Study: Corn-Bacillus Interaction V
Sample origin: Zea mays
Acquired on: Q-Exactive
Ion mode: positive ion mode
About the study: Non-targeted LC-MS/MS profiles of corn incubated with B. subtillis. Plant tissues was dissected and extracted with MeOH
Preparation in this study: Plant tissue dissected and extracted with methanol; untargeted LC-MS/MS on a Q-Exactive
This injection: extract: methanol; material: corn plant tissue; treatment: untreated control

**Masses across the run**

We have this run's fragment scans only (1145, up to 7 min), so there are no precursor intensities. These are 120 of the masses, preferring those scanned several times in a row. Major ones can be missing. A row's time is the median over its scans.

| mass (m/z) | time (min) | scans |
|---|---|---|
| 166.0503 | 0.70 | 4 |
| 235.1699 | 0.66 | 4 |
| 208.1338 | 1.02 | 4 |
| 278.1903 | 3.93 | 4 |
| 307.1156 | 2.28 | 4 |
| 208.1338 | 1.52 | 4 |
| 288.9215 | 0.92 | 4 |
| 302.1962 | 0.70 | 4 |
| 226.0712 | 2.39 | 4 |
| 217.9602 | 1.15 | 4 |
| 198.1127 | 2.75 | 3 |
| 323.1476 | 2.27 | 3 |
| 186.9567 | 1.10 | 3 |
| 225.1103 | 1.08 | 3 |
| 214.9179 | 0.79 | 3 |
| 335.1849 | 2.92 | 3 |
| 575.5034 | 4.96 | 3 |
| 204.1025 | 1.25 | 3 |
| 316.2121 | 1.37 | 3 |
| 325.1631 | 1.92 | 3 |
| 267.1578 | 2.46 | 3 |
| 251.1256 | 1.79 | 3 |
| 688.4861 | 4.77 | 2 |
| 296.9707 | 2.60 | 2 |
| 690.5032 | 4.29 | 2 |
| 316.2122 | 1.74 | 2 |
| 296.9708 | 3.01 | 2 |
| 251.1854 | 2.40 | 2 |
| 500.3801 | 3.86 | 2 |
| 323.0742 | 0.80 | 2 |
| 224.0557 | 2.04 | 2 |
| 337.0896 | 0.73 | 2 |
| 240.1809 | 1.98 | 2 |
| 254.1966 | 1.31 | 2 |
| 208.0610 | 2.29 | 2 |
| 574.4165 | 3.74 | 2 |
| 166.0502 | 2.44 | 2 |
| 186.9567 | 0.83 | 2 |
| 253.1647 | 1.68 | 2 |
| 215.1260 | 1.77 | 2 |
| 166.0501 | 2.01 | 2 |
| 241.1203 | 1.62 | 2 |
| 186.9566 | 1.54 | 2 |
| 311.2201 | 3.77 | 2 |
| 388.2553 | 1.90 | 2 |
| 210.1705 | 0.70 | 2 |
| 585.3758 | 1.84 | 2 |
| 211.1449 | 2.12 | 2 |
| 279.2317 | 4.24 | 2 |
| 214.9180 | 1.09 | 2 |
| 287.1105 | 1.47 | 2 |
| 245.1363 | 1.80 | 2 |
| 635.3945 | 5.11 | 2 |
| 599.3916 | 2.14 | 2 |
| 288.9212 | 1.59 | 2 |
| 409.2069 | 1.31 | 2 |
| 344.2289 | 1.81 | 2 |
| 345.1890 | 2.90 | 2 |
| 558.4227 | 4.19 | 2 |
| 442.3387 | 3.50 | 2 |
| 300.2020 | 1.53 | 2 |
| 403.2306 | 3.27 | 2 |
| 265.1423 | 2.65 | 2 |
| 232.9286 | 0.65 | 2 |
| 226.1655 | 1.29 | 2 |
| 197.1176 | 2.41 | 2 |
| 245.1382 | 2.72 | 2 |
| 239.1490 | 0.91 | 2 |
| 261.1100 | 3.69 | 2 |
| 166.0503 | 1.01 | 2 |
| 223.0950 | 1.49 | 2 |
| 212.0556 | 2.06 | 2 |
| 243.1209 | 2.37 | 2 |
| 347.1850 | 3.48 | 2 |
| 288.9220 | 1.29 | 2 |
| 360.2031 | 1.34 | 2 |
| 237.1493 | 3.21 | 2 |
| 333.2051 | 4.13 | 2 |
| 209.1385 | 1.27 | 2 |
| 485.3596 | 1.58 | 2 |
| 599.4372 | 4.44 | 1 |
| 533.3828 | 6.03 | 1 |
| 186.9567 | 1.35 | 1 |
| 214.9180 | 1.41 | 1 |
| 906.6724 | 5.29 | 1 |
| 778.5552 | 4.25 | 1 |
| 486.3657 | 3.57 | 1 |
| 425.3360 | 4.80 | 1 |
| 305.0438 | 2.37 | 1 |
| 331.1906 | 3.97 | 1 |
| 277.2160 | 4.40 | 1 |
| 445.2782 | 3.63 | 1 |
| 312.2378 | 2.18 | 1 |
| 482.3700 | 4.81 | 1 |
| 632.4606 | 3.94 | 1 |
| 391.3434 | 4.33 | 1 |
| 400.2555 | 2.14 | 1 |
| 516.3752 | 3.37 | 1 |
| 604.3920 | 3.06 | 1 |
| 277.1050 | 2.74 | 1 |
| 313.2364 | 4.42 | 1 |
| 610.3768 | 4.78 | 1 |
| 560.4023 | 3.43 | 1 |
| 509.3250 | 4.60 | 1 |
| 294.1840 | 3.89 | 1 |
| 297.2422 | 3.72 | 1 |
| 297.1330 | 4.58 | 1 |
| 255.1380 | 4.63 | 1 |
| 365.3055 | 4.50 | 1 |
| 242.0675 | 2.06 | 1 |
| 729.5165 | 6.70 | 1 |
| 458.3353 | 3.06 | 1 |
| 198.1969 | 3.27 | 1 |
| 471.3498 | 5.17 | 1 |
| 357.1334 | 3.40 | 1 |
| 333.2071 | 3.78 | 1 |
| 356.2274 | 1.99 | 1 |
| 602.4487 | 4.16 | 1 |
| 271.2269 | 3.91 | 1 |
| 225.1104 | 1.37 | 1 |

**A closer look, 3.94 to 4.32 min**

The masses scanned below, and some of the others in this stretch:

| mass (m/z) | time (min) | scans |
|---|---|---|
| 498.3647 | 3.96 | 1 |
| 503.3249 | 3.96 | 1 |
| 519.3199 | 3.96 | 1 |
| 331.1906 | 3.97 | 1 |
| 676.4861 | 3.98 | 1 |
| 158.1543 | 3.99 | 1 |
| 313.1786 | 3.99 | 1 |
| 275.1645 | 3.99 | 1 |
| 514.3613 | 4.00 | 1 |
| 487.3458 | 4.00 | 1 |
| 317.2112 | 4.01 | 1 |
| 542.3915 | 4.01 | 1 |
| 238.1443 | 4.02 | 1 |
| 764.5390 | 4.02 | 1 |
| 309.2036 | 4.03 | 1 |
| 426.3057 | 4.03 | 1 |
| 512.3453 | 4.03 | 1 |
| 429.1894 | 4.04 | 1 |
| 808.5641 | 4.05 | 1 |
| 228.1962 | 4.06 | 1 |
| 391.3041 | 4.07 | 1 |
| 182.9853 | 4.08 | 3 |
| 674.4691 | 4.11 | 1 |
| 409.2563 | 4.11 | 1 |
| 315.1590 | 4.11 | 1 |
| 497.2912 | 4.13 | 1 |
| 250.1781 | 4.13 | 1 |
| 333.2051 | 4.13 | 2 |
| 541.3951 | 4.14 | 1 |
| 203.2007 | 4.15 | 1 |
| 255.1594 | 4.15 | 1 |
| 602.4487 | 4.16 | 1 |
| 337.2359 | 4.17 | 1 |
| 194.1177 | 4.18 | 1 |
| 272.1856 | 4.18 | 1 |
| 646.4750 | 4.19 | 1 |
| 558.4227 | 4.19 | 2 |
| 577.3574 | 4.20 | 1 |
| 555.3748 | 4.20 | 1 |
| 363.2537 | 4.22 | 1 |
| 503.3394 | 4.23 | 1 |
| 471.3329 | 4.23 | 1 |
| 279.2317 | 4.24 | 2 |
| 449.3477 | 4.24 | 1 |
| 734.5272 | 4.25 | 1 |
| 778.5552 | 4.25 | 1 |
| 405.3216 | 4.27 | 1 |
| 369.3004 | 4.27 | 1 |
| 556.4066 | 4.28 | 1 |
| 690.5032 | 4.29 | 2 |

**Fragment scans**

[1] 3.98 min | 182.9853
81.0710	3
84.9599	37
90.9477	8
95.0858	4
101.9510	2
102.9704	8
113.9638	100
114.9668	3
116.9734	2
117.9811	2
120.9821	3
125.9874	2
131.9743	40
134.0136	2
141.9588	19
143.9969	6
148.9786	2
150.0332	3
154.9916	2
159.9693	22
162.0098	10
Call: Reads as inorganic or metal-containing ion. Estimated probability 0.80.

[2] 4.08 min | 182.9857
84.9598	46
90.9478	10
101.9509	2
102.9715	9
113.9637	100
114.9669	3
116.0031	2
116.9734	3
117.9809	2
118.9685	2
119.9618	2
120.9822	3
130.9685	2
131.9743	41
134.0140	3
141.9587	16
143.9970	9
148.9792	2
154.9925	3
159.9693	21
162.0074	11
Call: Reads as inorganic or metal-containing ion. Estimated probability 0.80.

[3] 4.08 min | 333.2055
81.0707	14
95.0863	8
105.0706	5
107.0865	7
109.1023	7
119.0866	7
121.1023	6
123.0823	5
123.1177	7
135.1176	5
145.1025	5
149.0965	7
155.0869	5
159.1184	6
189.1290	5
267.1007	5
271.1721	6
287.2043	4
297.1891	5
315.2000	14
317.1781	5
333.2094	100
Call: By mass alone: 149.0965 C10H13O+, 135.1176 C10H15+, 123.1177 C9H15+, 119.0866 C9H11+, 107.0865 C8H11+, 105.0706 C8H9+, 95.0863 C7H11+, 81.0707 C6H9+.

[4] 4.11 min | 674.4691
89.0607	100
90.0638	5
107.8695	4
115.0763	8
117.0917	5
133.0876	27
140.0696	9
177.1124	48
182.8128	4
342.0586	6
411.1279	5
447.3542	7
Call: Composition C32H68NO13+; not identified further. Estimated probability 0.97.
Peaks:
89.0607 C4H9O2+
115.0763 C6H11O2+
117.0917 C6H13O2+
177.1124 C8H17O4+

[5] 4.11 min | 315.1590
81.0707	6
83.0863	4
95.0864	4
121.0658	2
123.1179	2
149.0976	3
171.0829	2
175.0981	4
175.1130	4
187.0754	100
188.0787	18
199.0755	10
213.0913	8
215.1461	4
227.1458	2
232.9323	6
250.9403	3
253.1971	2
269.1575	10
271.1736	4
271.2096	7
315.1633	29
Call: [M+H]+ of C19H22O4; best candidate, uncertain: CC(=O)c1ccc2c(c1)C(=O)CC1C(C)(C(=O)O)CCCC21C. Estimated probability 0.52.
Peaks:
81.0707 C6H9+
83.0863 C6H11+
95.0864 C7H11+
187.0754 C12H11O2+
199.0755 C13H11O2+
213.0913 C14H13O2+
Structure candidates for C19H22O4 [M+H]+, most likely first:
CC(=O)c1ccc2c(c1)C(=O)CC1C(C)(C(=O)O)CCCC21C (52%)
other (48%)

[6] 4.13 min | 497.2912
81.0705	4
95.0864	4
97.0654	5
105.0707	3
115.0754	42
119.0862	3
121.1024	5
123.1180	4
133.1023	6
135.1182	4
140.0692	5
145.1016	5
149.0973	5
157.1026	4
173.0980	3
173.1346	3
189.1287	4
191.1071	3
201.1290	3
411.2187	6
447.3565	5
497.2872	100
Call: Best ion formula, uncertain: C30H41O6+. Estimated probability 0.54.
Peaks:
81.0705 C6H9+
95.0864 C7H11+
97.0654 C6H9O+
105.0707 C8H9+
115.0754 C6H11O2+
119.0862 C9H11+
145.1016 C11H13+
189.1287 C13H17O+
191.1071 C12H15O2+
411.2187 C25H31O5+
497.2872 C30H41O6+ (precursor)

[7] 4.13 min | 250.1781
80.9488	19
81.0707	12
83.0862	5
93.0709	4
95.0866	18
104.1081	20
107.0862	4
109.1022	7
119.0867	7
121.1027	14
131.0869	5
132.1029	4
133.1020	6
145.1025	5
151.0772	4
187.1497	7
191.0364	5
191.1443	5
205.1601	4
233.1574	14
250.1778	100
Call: Tentatively 13-aminotridec-8-enoic acid, NCCCCC=CCCCCCCC(=O)O or a related isomer (C13H25NO2, [M+Na]+). This ion alone may not settle the call. Estimated probability 0.62.
Peaks:
81.0707 C6H9+
83.0862 C6H11+
93.0709 C7H9+
95.0866 C7H11+
104.1081 C5H14NO+
107.0862 C8H11+
109.1022 C8H13+
132.1029 C6H14NO2+
133.1020 C10H13+
191.1443 C13H19O+
250.1778 C13H25NNaO2+ (precursor)

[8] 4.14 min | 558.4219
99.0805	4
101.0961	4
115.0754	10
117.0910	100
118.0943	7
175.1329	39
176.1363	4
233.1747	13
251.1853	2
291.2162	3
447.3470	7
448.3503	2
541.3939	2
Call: [M+NH4]+ of C27H56O10; best candidate, uncertain: PPG (9), CC(O)COC(C)COC(C)COC(C)COC(C)COC(C)COC(C)COC(C)COC(C)CO. Estimated probability 0.67. Likely class: Organooxygen compounds.
Peaks:
101.0961 C6H13O+
115.0754 C6H11O2+
117.0910 C6H13O2+
175.1329 C9H19O3+
233.1747 C12H25O4+
Structure candidates for C27H56O10 [M+NH4]+, most likely first:
PPG (9), CC(O)COC(C)COC(C)COC(C)COC(C)COC(C)COC(C)COC(C)COC(C)CO (67%)
other (33%)

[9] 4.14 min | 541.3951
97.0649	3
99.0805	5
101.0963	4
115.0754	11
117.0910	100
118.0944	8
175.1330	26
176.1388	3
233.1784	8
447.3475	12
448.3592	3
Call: Comes out with scan 8, and the two masses fit one molecule, C27H56O10, as [M+NH4]+ there and [M+H]+ here. [M+H]+ of C27H56O10; best candidate, uncertain: PPG (9), CC(O)COC(C)COC(C)COC(C)COC(C)COC(C)COC(C)COC(C)COC(C)CO. Estimated probability 0.67.
Peaks:
99.0805 C6H11O+
115.0754 C6H11O2+
117.0910 C6H13O2+
175.1330 C9H19O3+
Structure candidates for C27H56O10 [M+H]+, most likely first:
PPG (9), CC(O)COC(C)COC(C)COC(C)COC(C)COC(C)COC(C)COC(C)COC(C)CO (67%)
other (33%)

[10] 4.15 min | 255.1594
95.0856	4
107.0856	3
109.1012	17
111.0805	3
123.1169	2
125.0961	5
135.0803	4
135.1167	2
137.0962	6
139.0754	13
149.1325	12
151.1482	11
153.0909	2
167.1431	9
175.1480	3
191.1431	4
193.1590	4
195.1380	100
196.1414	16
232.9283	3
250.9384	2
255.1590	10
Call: C14H23O4+; most likely C14H22O4 as [M+H]+. No structure assigned. Estimated probability 0.90.
Peaks:
95.0856 C7H11+
109.1012 C8H13+
125.0961 C8H13O+
135.0803 C9H11O+
137.0962 C9H13O+
139.0754 C8H11O2+
149.1325 C11H17+
151.1482 C11H19+
167.1431 C11H19O+
195.1380 C12H19O2+
255.1590 C14H23O4+ (precursor)

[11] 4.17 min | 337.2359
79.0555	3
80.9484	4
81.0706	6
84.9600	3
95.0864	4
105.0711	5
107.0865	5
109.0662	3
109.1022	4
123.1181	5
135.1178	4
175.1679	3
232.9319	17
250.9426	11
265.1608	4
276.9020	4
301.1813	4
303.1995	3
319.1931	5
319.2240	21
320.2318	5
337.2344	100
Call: Losses from the precursor: H2O to 319.2240. By mass alone: 135.1178 C10H15+, 109.1022 C8H13+, 107.0865 C8H11+, 95.0864 C7H11+, 81.0706 C6H9+.

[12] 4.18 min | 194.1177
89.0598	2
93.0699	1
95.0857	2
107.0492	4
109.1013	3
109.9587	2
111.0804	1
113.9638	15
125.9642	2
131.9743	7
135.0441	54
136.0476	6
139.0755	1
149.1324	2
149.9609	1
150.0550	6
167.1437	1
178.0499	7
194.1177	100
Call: C11H16NO2+; most likely C11H15NO2 as [M+H]+. No structure assigned. Estimated probability 0.72.
Peaks:
107.0492 C7H7O+
109.1013 C8H13+
135.0441 C8H7O2+
150.0550 C8H8NO2+
194.1177 C11H16NO2+ (precursor)

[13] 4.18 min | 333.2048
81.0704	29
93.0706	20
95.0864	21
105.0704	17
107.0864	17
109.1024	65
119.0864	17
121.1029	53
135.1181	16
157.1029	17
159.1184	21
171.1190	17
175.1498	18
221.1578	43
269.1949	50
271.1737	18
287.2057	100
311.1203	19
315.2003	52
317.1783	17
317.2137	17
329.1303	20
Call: By mass alone: 119.0864 C9H11+, 107.0864 C8H11+, 105.0704 C8H9+, 95.0864 C7H11+, 93.0706 C7H9+, 81.0704 C6H9+.

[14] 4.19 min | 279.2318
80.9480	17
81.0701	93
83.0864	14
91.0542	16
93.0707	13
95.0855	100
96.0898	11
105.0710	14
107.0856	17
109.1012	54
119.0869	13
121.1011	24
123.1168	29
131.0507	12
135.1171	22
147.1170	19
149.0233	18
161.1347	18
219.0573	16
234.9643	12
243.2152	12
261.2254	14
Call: Likely the lipid FA 18:3 (C18H30O2, [M+H]+). Estimated probability 0.80.
Peaks:
81.0701 C6H9+
83.0864 C6H11+
91.0542 C7H7+
93.0707 C7H9+
95.0855 C7H11+
105.0710 C8H9+
107.0856 C8H11+
109.1012 C8H13+
121.1011 C9H13+
123.1168 C9H15+
135.1171 C10H15+
147.1170 C11H15+

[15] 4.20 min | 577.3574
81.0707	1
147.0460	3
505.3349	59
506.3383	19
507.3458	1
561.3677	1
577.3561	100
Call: Best ion formula, uncertain: C27H54NaO11+. This scan alone may not settle the call. Estimated probability 0.73.
Structure candidates for C27H54O11 [M+Na]+, most likely first:
CCCCCCCCOCCOCCOCCOCCOCCOCCOCCOCCOCCC(=O)O (32%)
other (68%)

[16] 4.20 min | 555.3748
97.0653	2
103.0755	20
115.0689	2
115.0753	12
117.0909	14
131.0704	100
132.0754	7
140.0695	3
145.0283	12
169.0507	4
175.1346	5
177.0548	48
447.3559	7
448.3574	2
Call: C27H55O11+; most likely C27H54O11 as [M+H]+. No structure assigned. Estimated probability 0.81.
Peaks:
103.0755 C5H11O2+
115.0753 C6H11O2+
117.0909 C6H13O2+
131.0704 C6H11O3+
145.0283 C9H5O2+
177.0548 C10H9O3+
Structure candidates for C27H54O11 [M+H]+, most likely first:
CC(O)COC(C)COC(C)COC(C)COC(C)COC(C)COC(C)COC(C)COC(C)C(=O)O (in silico) (14%)
CC(O)COC(C)COC(C)COC(C)C(=O)OC(C)COC(C)COC(C)COC(C)COC(C)CO (8%)
CC(O)COC(C)COC(C)COC(C)COC(C)COC(C)COC(C)COC(C)COCCC(=O)O (7%)
other (71%)

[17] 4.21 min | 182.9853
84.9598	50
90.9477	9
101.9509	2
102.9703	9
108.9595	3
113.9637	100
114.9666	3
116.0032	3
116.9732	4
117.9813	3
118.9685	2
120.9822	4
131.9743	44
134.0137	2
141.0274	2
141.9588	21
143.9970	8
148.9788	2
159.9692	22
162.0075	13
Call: Reads as inorganic or metal-containing ion. Estimated probability 0.80.

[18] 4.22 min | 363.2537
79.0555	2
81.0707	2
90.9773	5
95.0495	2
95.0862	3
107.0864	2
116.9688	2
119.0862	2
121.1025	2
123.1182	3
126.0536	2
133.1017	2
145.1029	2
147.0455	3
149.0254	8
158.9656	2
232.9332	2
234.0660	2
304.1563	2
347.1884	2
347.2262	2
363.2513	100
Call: Composition C22H35O4+; not identified further.

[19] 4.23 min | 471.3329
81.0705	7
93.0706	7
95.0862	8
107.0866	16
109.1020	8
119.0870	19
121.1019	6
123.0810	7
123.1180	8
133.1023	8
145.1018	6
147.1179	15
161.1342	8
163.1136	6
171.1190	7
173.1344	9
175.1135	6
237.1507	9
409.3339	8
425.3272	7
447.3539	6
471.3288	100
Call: Best ion formula, uncertain: C26H47O7+.

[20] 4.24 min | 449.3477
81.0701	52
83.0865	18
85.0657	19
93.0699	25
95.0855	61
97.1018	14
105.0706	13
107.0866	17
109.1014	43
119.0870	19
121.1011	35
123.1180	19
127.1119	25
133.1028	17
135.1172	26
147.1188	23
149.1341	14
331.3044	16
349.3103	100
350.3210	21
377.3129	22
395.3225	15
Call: By mass alone: 135.1172 C10H15+, 121.1011 C9H13+, 109.1014 C8H13+, 107.0866 C8H11+, 105.0706 C8H9+, 97.1018 C7H13+, 95.0855 C7H11+, 93.0699 C7H9+, 85.0657 C5H9O+, 83.0865 C6H11+, 81.0701 C6H9+. Formula candidates: C24H49O7+, score 0.45.

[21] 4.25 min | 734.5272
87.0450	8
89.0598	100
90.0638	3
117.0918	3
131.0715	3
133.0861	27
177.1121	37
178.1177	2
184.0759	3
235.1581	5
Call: C35H76NO14+; most likely C35H72O14 as [M+NH4]+. No structure assigned. Estimated probability 0.76.
Peaks:
87.0450 C4H7O2+
89.0598 C4H9O2+
133.0861 C6H13O3+
177.1121 C8H17O4+
Structure candidates for C35H72O14 [M+NH4]+, most likely first:
CC(CO)OCC(C)OCC(C)OCC(C)OCC(C)OCC(C)OCC(C)OCC(C)OCC(C)OCCOCCOCCOCCO (in silico) (14%)
CCCCCCCCCOCCOCCOCCOCCOCCOCCOCCOCCOCCOCCOCCOCCOCCO (5%)
other (81%)

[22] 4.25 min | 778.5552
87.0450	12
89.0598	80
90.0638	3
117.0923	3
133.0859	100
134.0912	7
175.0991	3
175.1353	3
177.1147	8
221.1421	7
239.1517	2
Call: C37H80NO15+; most likely C37H76O15 as [M+NH4]+. No structure assigned. This scan alone may not settle the call. Estimated probability 0.74.
Peaks:
87.0450 C4H7O2+
89.0598 C4H9O2+
133.0859 C6H13O3+
Structure candidates for C37H76O15 [M+NH4]+, most likely first:
CCCCCCCCCOCCOCCOCCOCCOCCOCCOCCOCCOCCOCCOCCOCCOCCOCCO (27%)
other (73%)

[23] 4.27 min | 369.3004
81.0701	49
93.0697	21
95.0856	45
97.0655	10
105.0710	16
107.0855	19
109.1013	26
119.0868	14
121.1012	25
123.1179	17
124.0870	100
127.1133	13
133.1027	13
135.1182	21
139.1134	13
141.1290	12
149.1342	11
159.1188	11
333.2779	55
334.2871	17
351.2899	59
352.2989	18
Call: Composition C22H41O4+; not identified further. Estimated probability 0.93.
Peaks:
81.0701 C6H9+
93.0697 C7H9+
95.0856 C7H11+
97.0655 C6H9O+
105.0710 C8H9+
107.0855 C8H11+
109.1013 C8H13+
121.1012 C9H13+
123.1179 C9H15+
333.2779 C22H37O2+
334.2871 C22H38O2+•
351.2899 C22H39O3+

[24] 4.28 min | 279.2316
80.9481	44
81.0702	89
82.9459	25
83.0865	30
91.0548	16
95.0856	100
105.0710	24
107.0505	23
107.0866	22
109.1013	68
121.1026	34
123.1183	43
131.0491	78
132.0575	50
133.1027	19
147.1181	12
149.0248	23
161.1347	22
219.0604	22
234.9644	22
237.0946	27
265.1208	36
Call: Composition C18H31O2+; not identified further.

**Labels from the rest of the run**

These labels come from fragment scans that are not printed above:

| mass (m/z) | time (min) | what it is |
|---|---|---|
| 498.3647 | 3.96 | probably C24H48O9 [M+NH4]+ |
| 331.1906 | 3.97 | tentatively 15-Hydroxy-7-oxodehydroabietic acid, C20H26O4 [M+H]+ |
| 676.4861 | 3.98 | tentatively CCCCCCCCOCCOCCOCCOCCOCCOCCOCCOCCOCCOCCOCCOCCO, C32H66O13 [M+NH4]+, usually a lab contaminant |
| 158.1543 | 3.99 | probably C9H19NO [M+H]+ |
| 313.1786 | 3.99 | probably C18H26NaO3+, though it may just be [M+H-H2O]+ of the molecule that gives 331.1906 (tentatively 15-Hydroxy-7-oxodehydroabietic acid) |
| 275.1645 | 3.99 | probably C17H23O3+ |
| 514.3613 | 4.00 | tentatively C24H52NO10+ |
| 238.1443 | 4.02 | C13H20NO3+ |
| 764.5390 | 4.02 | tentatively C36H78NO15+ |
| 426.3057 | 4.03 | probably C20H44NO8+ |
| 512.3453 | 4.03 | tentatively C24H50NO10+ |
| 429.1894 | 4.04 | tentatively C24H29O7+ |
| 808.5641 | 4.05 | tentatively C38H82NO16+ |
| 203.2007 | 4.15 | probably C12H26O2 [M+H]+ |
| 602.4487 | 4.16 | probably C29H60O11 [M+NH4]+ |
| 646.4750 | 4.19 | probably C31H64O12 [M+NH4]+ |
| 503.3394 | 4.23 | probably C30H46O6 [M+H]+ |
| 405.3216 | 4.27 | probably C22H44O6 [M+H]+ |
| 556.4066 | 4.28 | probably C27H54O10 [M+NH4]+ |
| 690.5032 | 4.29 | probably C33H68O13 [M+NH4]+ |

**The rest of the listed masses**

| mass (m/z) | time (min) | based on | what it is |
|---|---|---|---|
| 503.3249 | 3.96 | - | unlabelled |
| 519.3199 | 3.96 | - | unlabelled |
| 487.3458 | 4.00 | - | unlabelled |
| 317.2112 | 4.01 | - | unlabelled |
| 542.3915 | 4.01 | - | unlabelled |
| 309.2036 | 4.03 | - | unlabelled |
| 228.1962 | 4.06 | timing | probably [M+H]+ of the molecule that gives 250.1781 (tentatively 13-aminotridec-8-enoic acid or an isomer) |
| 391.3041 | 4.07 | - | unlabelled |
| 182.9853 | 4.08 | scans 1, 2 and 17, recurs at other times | probably an inorganic or metal-containing ion (perhaps background, or a peak's tail) |
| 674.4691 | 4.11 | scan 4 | C32H68NO13+ |
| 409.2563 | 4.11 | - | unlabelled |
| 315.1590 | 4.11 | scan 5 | tentatively CC(=O)c1ccc2c(c1)C(=O)CC1C(C)(C(=O)O)CCCC21C, C19H22O4 [M+H]+ |
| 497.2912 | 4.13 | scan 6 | tentatively C30H41O6+ |
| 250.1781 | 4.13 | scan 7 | tentatively 13-aminotridec-8-enoic acid or an isomer, C13H25NO2 [M+Na]+ |
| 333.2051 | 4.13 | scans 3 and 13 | unlabelled |
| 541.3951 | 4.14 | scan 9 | tentatively PPG (9), C27H56O10 [M+H]+, usually a lab contaminant |
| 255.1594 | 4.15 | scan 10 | probably C14H22O4 [M+H]+ |
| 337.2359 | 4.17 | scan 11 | unlabelled |
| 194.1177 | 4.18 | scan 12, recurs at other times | probably C11H15NO2 [M+H]+ (perhaps background, or a peak's tail) |
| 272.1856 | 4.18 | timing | probably [M+NH4]+ of the molecule that gives 255.1594 (C14H22O4) |
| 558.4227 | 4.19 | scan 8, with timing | probably [M+NH4]+ of the molecule that gives 541.3951 (tentatively PPG (9)), usually a lab contaminant |
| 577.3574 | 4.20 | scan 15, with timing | probably [M+Na]+ of the molecule that gives 555.3748 (C27H54O11) |
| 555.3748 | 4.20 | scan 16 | probably C27H54O11 [M+H]+ |
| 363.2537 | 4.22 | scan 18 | probably C22H35O4+ |
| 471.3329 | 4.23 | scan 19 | tentatively C26H47O7+ |
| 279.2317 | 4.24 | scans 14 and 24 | likely FA 18:3, C18H30O2 [M+H]+ |
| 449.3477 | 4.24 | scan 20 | unlabelled |
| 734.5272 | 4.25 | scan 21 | probably C35H72O14 [M+NH4]+ |
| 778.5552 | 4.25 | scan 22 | probably C37H76O15 [M+NH4]+ |
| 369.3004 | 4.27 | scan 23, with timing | probably [M+H-2H2O]+ of the molecule that gives 405.3216 (C22H44O6) |

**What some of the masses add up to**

- At 4.13 min, 2 masses probably come from one molecule, tentatively 13-aminotridec-8-enoic acid or an isomer (C13H25NO2): 250.1781 [M+Na]+ and 228.1962 [M+H]+.
- At 4.14 min, 2 masses probably come from one molecule, tentatively PPG (9) (C27H56O10), usually a lab contaminant: 541.3951 [M+H]+ and 558.4227 [M+NH4]+.
- At 4.15 min, 2 masses probably come from one molecule, C14H22O4: 255.1594 [M+H]+ and 272.1856 [M+NH4]+.
- At 4.20 min, 2 masses probably come from one molecule, C27H54O11: 555.3748 [M+H]+ and 577.3574 [M+Na]+.
- At 4.27 min, 2 masses probably come from one molecule, C22H44O6: 405.3216 [M+H]+ and 369.3004 [M+H-2H2O]+.